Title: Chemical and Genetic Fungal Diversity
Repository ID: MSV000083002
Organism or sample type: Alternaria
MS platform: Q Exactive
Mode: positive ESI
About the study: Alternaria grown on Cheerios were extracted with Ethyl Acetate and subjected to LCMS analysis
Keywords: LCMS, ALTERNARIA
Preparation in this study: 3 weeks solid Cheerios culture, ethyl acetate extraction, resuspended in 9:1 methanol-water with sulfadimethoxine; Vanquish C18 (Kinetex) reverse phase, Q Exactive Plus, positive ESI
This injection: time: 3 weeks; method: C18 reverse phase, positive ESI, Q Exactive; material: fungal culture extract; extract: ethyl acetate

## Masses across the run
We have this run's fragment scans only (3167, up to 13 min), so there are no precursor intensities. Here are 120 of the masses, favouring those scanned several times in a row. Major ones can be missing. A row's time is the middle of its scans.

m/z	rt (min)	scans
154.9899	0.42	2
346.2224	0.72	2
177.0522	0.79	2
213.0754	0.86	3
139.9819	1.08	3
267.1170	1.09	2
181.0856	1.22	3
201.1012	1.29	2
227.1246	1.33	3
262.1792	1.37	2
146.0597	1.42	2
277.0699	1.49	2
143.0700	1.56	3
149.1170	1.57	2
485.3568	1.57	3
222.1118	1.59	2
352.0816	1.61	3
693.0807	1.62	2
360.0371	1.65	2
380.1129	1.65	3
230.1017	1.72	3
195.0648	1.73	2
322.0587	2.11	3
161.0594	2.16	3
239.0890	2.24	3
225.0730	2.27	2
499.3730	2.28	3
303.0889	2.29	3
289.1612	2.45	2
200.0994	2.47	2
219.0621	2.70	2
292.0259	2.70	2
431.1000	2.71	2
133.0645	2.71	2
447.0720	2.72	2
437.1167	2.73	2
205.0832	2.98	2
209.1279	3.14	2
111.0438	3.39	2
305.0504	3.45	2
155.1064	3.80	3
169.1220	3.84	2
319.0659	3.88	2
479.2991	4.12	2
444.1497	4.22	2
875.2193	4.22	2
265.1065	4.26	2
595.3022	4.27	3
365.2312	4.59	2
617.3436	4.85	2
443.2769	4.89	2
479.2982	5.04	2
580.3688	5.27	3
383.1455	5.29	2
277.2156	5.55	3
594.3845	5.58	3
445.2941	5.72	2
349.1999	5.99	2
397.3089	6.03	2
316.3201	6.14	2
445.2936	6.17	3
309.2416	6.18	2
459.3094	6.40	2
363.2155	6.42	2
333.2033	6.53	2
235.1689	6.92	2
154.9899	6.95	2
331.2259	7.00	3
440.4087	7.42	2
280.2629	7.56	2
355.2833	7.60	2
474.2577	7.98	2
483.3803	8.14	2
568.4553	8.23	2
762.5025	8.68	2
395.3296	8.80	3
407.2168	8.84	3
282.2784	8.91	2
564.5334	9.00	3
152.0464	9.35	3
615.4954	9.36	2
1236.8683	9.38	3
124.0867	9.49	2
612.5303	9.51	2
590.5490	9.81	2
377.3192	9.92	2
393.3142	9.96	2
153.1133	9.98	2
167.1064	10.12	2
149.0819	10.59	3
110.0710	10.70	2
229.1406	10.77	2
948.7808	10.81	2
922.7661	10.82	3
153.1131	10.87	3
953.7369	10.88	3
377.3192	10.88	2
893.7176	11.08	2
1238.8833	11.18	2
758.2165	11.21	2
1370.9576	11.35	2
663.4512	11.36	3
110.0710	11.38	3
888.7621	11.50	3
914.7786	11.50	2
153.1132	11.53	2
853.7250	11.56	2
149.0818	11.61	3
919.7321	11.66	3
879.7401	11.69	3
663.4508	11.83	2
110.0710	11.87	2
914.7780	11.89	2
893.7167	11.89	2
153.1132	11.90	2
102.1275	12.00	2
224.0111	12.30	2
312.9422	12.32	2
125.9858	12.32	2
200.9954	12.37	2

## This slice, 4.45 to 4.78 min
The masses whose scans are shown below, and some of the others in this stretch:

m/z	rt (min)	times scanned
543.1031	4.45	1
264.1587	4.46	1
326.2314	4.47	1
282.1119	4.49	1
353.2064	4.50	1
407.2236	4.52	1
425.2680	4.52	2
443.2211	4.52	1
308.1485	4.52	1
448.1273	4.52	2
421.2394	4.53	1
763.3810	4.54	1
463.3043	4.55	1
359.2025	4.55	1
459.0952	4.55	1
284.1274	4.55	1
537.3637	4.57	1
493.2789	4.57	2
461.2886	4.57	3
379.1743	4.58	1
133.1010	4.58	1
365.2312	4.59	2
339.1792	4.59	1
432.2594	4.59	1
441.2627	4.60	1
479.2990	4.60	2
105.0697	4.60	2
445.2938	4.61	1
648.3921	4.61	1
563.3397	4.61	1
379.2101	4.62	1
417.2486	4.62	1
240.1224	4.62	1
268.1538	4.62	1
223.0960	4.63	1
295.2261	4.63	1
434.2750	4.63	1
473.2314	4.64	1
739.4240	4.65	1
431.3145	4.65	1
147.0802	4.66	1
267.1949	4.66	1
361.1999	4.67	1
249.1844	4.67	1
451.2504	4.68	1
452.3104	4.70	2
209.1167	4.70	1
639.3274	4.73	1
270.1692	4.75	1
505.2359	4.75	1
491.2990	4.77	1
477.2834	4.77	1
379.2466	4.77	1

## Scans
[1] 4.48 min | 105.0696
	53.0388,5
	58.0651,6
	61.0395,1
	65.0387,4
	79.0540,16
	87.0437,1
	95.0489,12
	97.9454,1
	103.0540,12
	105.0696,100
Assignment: Fragment formulas: 79.0540 C6H7+, 65.0387 C5H5+, 53.0388 C4H5+. Composition C8H9+; not identified further.

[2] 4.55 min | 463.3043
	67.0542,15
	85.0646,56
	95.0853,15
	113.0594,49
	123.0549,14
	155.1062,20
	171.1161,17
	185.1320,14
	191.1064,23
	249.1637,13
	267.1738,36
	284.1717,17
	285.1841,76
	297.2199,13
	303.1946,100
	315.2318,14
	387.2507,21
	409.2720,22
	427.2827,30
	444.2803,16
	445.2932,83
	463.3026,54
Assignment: Assigned product ions: 445.2932 C27H41O5+, 303.1946 C19H27O3+, 285.1841 C19H25O2+, 85.0646 C5H9O+. Composition C27H43O6+; not identified further. Likely class: Steroids and steroid derivatives.

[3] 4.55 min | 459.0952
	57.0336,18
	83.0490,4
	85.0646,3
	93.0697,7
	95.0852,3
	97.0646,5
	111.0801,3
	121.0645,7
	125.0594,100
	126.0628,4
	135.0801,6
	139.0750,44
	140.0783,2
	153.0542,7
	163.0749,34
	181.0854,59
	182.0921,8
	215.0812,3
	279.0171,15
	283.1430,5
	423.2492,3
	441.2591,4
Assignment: Small ions: 153.0542 C8H9O3+, 139.0750 C8H11O2+, 125.0594 C7H9O2+, 93.0697 C7H9+, 57.0336 C3H5O+. Tentative formulas, best first: C20H19N4O7S+ 0.25. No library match.

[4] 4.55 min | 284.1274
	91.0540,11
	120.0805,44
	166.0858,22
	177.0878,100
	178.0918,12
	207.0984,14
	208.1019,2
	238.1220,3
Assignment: Composition C17H18NO3+; not identified further. Some main peaks are unassigned, so the spectrum may be mixed.

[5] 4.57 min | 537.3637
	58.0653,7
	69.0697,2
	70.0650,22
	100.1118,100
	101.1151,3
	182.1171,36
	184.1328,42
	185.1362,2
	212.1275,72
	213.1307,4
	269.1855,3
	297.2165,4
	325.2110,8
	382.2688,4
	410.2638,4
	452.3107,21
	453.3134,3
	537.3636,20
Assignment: Ion C28H49N4O6+, likely [M+H]+ of C28H48N4O6; structure open. Likely class: Peptidomimetics.

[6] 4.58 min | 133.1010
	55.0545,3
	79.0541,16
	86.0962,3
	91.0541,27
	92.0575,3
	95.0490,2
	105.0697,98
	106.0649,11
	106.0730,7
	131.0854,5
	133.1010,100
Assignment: Fragments: 105.0697 C8H9+, 91.0541 C7H7+, 79.0541 C6H7+. Composition C10H13+; not identified further.

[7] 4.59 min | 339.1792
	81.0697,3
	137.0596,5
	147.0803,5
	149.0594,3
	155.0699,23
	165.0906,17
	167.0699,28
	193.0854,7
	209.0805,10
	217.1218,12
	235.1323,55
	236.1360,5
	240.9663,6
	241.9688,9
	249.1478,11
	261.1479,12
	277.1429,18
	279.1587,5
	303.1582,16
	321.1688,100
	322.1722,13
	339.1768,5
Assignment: Fragment formulas: 321.1688 C18H25O5+, 235.1323 C14H19O3+. Composition C18H27O6+; not identified further.

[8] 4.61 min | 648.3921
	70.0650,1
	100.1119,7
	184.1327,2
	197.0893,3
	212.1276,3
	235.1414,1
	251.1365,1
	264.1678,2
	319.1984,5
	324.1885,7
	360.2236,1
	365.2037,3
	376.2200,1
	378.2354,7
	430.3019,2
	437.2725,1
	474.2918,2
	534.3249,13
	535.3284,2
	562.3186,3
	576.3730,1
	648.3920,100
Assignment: Fragment formulas: 534.3249 C25H45N5NaO6+, 378.2354 C18H33N3NaO4+, 324.1885 C14H27N3NaO4+, 100.1119 C6H14N+. Ion C31H55N5NaO8+, likely [M+Na]+ of C31H55N5O8; structure open.

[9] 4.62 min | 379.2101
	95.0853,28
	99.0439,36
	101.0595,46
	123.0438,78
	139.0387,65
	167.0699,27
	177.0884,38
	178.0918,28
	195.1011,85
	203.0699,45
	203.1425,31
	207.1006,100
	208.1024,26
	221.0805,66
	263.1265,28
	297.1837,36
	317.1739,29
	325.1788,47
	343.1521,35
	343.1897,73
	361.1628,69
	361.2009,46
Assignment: Assigned ions: 207.1006 C12H15O3+, 195.1011 C11H15O3+. Ion C21H31O6+, likely [M+H]+ of C21H30O6; structure open.
Chance of each structure for C21H30O6 [M+H]+:
Bicycloalternarene E, CC(=CCCC1(C)OC2=C(CC1O)C(=O)C(O)CC2)CCC=C(C)C(=O)O: 5%
Bicycloalternarene F, CC(=CCCC1(C)OC2=C(CC1O)C(=O)CCC2O)CCC=C(C)C(=O)O: 5%
Bicycloalternarene C, CC(=CCCC(C)(O)C1CC2=C(O1)C(O)CCC2=O)CCC=C(C)C(=O)O: 4%
Tricycloalterfurene F, CC(=CC1CC2(C)OC3=C(CC2O1)C(=O)C(O)CC3)CCCC(C)C(=O)O: 4%
something else: 82%

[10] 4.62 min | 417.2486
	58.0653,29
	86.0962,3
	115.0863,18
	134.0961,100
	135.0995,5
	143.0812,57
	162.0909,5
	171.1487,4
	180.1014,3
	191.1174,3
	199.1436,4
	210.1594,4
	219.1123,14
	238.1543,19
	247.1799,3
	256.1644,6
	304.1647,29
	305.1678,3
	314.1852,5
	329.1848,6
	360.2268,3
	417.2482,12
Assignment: Fragment formulas: 304.1647 C16H22N3O3+, 143.0812 C6H11N2O2+, 134.0961 C9H12N+, 58.0653 C3H8N+. Ion C22H33N4O4+, likely [M+H]+ of C22H32N4O4; structure open. Likely class: Carboxylic acids and derivatives.
Chance of each structure for C22H32N4O4 [M+H]+:
CC(C)CC1N=C(O)C(C)N(C)C(=O)CN=C(O)C(Cc2ccccc2)N(C)C1=O: 14%
CC(C)CC1NC(=O)C(Cc2ccccc2)N(C)C(=O)CNC(=O)C(C)N(C)C1=O (in silico): 3%
something else: 83%

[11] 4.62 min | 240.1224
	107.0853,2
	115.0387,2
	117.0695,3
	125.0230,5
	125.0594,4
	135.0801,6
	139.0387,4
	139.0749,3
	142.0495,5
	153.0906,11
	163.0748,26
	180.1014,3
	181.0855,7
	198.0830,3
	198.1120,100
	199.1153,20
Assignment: Ion C12H18NO4+, likely [M+H]+ of C12H17NO4; structure open.

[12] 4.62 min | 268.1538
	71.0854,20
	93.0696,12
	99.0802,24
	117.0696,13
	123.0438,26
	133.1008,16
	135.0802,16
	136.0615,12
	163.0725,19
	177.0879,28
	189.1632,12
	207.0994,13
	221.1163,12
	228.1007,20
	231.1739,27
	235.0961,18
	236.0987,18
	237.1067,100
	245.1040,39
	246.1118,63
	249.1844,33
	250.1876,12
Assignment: Assigned product ions: 123.0438 C7H7O2+, 99.0802 C6H11O+. Best ion formula, uncertain: C14H22NO4+. Some main peaks are unassigned, so the spectrum may be mixed.

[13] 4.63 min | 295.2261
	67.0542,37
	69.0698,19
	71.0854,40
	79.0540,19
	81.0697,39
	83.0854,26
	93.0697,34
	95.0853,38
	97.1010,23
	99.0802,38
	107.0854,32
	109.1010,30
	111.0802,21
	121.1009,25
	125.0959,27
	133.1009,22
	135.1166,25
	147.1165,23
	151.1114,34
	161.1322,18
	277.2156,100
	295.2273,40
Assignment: Peaks explained: 277.2156 C18H29O2+, 95.0853 C7H11+, 81.0697 C6H9+, 71.0854 C5H11+. Composition C18H31O3+; not identified further.

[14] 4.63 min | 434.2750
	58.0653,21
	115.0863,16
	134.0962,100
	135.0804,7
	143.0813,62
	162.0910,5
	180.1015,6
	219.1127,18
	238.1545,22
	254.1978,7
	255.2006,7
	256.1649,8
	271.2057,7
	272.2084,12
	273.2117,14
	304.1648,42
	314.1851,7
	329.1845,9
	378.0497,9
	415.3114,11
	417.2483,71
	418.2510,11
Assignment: Comes out with scan 10, and together they fit one molecule, C22H32N4O4, as [M+H]+ there and [M+NH4]+ here. So this ion is probably C22H36N5O4+.

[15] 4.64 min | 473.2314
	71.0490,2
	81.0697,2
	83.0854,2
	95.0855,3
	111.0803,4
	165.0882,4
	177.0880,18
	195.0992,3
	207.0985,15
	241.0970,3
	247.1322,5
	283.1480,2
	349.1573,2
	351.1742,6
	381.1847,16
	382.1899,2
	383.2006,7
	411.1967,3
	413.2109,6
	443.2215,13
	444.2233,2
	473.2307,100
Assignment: Losses from the precursor: CH2O to 443.2215, C2H4O2 to 413.2109. Fragments: 443.2215 C16H32N6NaO7+, 413.2109 C15H30N6NaO6+, 383.2006 C14H28N6NaO5+, 381.1847 C14H26N6NaO5+. Best ion formula, uncertain: C17H34N6NaO8+.

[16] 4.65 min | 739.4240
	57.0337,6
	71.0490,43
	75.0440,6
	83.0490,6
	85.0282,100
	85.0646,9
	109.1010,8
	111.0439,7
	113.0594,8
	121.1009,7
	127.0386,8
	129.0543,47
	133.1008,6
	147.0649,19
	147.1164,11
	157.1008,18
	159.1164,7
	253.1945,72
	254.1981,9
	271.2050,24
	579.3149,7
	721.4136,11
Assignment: Losses from the precursor: H2O to 721.4136. Fragment formulas: 271.2050 C19H27O+, 253.1945 C19H25+, 147.0649 C6H11O4+, 129.0543 C6H9O3+, 85.0282 C4H5O2+, 71.0490 C4H7O+. [M+H]+ of C39H62O13; a weak lead is CC1OC(OC2C(OC3CCC4(C)C(=CCC5C4CCC4(C)C5CC5OC6(CCC(CO)CO6)C(C)C54)C3)OC(CO)C(O)C2O)C(O)C(O)C1O or something close to it. Likely class: Steroids and steroid derivatives.

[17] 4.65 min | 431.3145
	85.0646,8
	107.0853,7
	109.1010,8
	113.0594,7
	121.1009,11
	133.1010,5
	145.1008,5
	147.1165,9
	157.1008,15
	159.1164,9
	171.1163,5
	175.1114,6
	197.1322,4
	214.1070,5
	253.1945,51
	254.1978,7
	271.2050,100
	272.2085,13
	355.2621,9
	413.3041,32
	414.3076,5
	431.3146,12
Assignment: Fragment formulas: 413.3041 C27H41O3+, 271.2050 C19H27O+, 253.1945 C19H25+. Composition C27H43O4+; not identified further. Likely class: Steroids and steroid derivatives.

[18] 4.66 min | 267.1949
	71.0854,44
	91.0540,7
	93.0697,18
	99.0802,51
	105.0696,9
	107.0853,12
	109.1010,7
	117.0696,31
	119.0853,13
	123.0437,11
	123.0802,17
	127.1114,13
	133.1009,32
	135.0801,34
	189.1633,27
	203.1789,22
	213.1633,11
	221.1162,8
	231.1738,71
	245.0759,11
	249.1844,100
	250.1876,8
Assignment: Fragment formulas: 249.1844 C16H25O2+, 231.1738 C16H23O+, 135.0801 C9H11O+, 133.1009 C10H13+, 117.0696 C9H9+, 99.0802 C6H11O+. Level 3: related to FA 18:2;O, with -C2H6 (-30.0470 Da). 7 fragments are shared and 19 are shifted. Likely C16H26O3, observed as [M+H]+. The formula is firmer than the structure.

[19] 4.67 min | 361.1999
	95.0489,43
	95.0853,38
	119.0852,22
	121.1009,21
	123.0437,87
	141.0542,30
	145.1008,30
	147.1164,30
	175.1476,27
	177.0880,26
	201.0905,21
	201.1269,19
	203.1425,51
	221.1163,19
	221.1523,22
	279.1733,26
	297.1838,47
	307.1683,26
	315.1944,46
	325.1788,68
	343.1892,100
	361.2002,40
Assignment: Appears at about the same time as scan 9, and the two masses fit one molecule, C21H30O6, as [M+H]+ there and [M+H-H2O]+ here. The ion is then C21H29O5+.

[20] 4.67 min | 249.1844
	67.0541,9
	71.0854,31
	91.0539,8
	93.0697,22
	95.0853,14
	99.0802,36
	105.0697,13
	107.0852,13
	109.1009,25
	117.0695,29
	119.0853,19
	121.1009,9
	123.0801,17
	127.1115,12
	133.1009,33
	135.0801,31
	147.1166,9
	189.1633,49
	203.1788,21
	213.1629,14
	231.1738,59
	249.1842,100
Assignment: Elutes with scan 18, and the two masses fit one molecule, C16H26O3, as [M+H]+ there and [M+H-H2O]+ here. That would make the ion C16H25O2+.

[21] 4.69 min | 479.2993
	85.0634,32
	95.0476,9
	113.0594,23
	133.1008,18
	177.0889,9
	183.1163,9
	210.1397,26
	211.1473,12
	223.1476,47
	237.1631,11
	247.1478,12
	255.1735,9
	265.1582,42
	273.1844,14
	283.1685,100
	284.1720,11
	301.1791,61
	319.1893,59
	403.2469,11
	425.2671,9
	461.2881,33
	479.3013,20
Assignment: Losses from the precursor: H2O to 461.2881. Assigned product ions: 461.2881 C27H41O6+, 319.1893 C19H27O4+, 301.1791 C19H25O3+, 223.1476 C17H19+. Ion C27H43O7+, likely [M+H]+ of C27H42O7; structure open. Likely class: Steroids and steroid derivatives.

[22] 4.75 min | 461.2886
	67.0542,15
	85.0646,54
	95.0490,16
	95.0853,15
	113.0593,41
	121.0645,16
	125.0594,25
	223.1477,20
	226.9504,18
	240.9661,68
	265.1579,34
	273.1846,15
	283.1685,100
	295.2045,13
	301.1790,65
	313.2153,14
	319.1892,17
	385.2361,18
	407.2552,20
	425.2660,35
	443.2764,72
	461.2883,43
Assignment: Fragment formulas: 301.1790 C19H25O3+, 283.1685 C19H23O2+, 113.0593 C6H9O2+, 85.0646 C5H9O+. Ion C27H41O6+, likely [M+H]+ of C27H40O6; structure open. Likely class: Steroids and steroid derivatives.

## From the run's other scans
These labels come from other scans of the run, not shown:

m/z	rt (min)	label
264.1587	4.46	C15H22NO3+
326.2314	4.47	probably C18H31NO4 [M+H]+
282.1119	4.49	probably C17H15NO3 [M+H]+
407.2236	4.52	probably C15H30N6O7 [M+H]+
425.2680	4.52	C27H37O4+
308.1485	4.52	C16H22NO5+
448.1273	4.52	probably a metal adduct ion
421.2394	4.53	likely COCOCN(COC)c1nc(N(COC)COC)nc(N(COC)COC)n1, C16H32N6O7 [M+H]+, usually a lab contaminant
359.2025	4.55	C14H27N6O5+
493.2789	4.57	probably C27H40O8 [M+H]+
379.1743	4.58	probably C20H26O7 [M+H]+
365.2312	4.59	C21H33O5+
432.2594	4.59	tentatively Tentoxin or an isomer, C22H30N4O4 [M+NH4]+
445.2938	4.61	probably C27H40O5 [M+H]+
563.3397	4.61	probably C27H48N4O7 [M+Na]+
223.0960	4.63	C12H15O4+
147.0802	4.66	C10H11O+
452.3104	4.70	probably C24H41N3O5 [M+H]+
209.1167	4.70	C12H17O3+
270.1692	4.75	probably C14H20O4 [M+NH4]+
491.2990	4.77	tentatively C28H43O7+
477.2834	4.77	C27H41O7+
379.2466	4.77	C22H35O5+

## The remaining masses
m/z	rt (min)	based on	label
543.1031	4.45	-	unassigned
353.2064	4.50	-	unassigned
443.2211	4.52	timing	probably [M+Na]+ of the molecule that gives 421.2394 (likely COCOCN(COC)c1nc(N(COC)COC)nc(N(COC)COC)n1), usually a lab contaminant
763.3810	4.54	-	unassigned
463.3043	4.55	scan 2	C27H43O6+
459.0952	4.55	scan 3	unassigned
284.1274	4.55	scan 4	probably C17H18NO3+ (the spectrum may be mixed)
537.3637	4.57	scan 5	probably C28H48N4O6 [M+H]+
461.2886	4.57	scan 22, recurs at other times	probably C27H40O6 [M+H]+ (perhaps background, or a peak's tail)
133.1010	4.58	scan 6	C10H13+
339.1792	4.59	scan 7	C18H27O6+
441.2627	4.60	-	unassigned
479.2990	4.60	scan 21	probably C27H42O7 [M+H]+
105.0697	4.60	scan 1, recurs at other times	probably C8H9+ (perhaps background, or a peak's tail)
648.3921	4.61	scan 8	probably C31H55N5O8 [M+Na]+
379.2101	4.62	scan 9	probably C21H30O6 [M+H]+
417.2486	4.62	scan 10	probably C22H32N4O4 [M+H]+
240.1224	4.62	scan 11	probably C12H17NO4 [M+H]+
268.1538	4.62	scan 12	tentatively C14H22NO4+ (the spectrum may be mixed)
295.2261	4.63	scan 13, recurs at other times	C18H31O3+ (perhaps background, or a peak's tail)
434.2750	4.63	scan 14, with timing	probably [M+NH4]+ of the molecule that gives 417.2486 (C22H32N4O4)
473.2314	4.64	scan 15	tentatively C17H34N6NaO8+
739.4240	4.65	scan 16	tentatively CC1OC(OC2C(OC3CCC4(C)C(=CCC5C4CCC4(C)C5CC5OC6(CCC(CO)CO6)C(C)C54)C3)OC(CO)C(O)C2O)C(O)C(O)C1O or an isomer, C39H62O13 [M+H]+
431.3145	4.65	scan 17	C27H43O4+
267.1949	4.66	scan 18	probably C16H26O3 [M+H]+
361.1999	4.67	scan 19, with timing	probably [M+H-H2O]+ of the molecule that gives 379.2101 (C21H30O6)
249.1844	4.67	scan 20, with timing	probably [M+H-H2O]+ of the molecule that gives 267.1949 (C16H26O3)
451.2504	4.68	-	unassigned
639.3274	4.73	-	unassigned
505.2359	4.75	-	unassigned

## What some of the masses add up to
- At 4.53 min, 2 masses probably come from one molecule, likely COCOCN(COC)c1nc(N(COC)COC)nc(N(COC)COC)n1 (C16H32N6O7), usually a lab contaminant: 421.2394 [M+H]+ and 443.2211 [M+Na]+.
- At 4.62 min, 2 masses probably come from one molecule, C21H30O6: 379.2101 [M+H]+ and 361.1999 [M+H-H2O]+.
- At 4.62 min, 2 masses probably come from one molecule, C22H32N4O4: 417.2486 [M+H]+ and 434.2750 [M+NH4]+.
- At 4.66 min, 2 masses probably come from one molecule, C16H26O3: 267.1949 [M+H]+ and 249.1844 [M+H-H2O]+.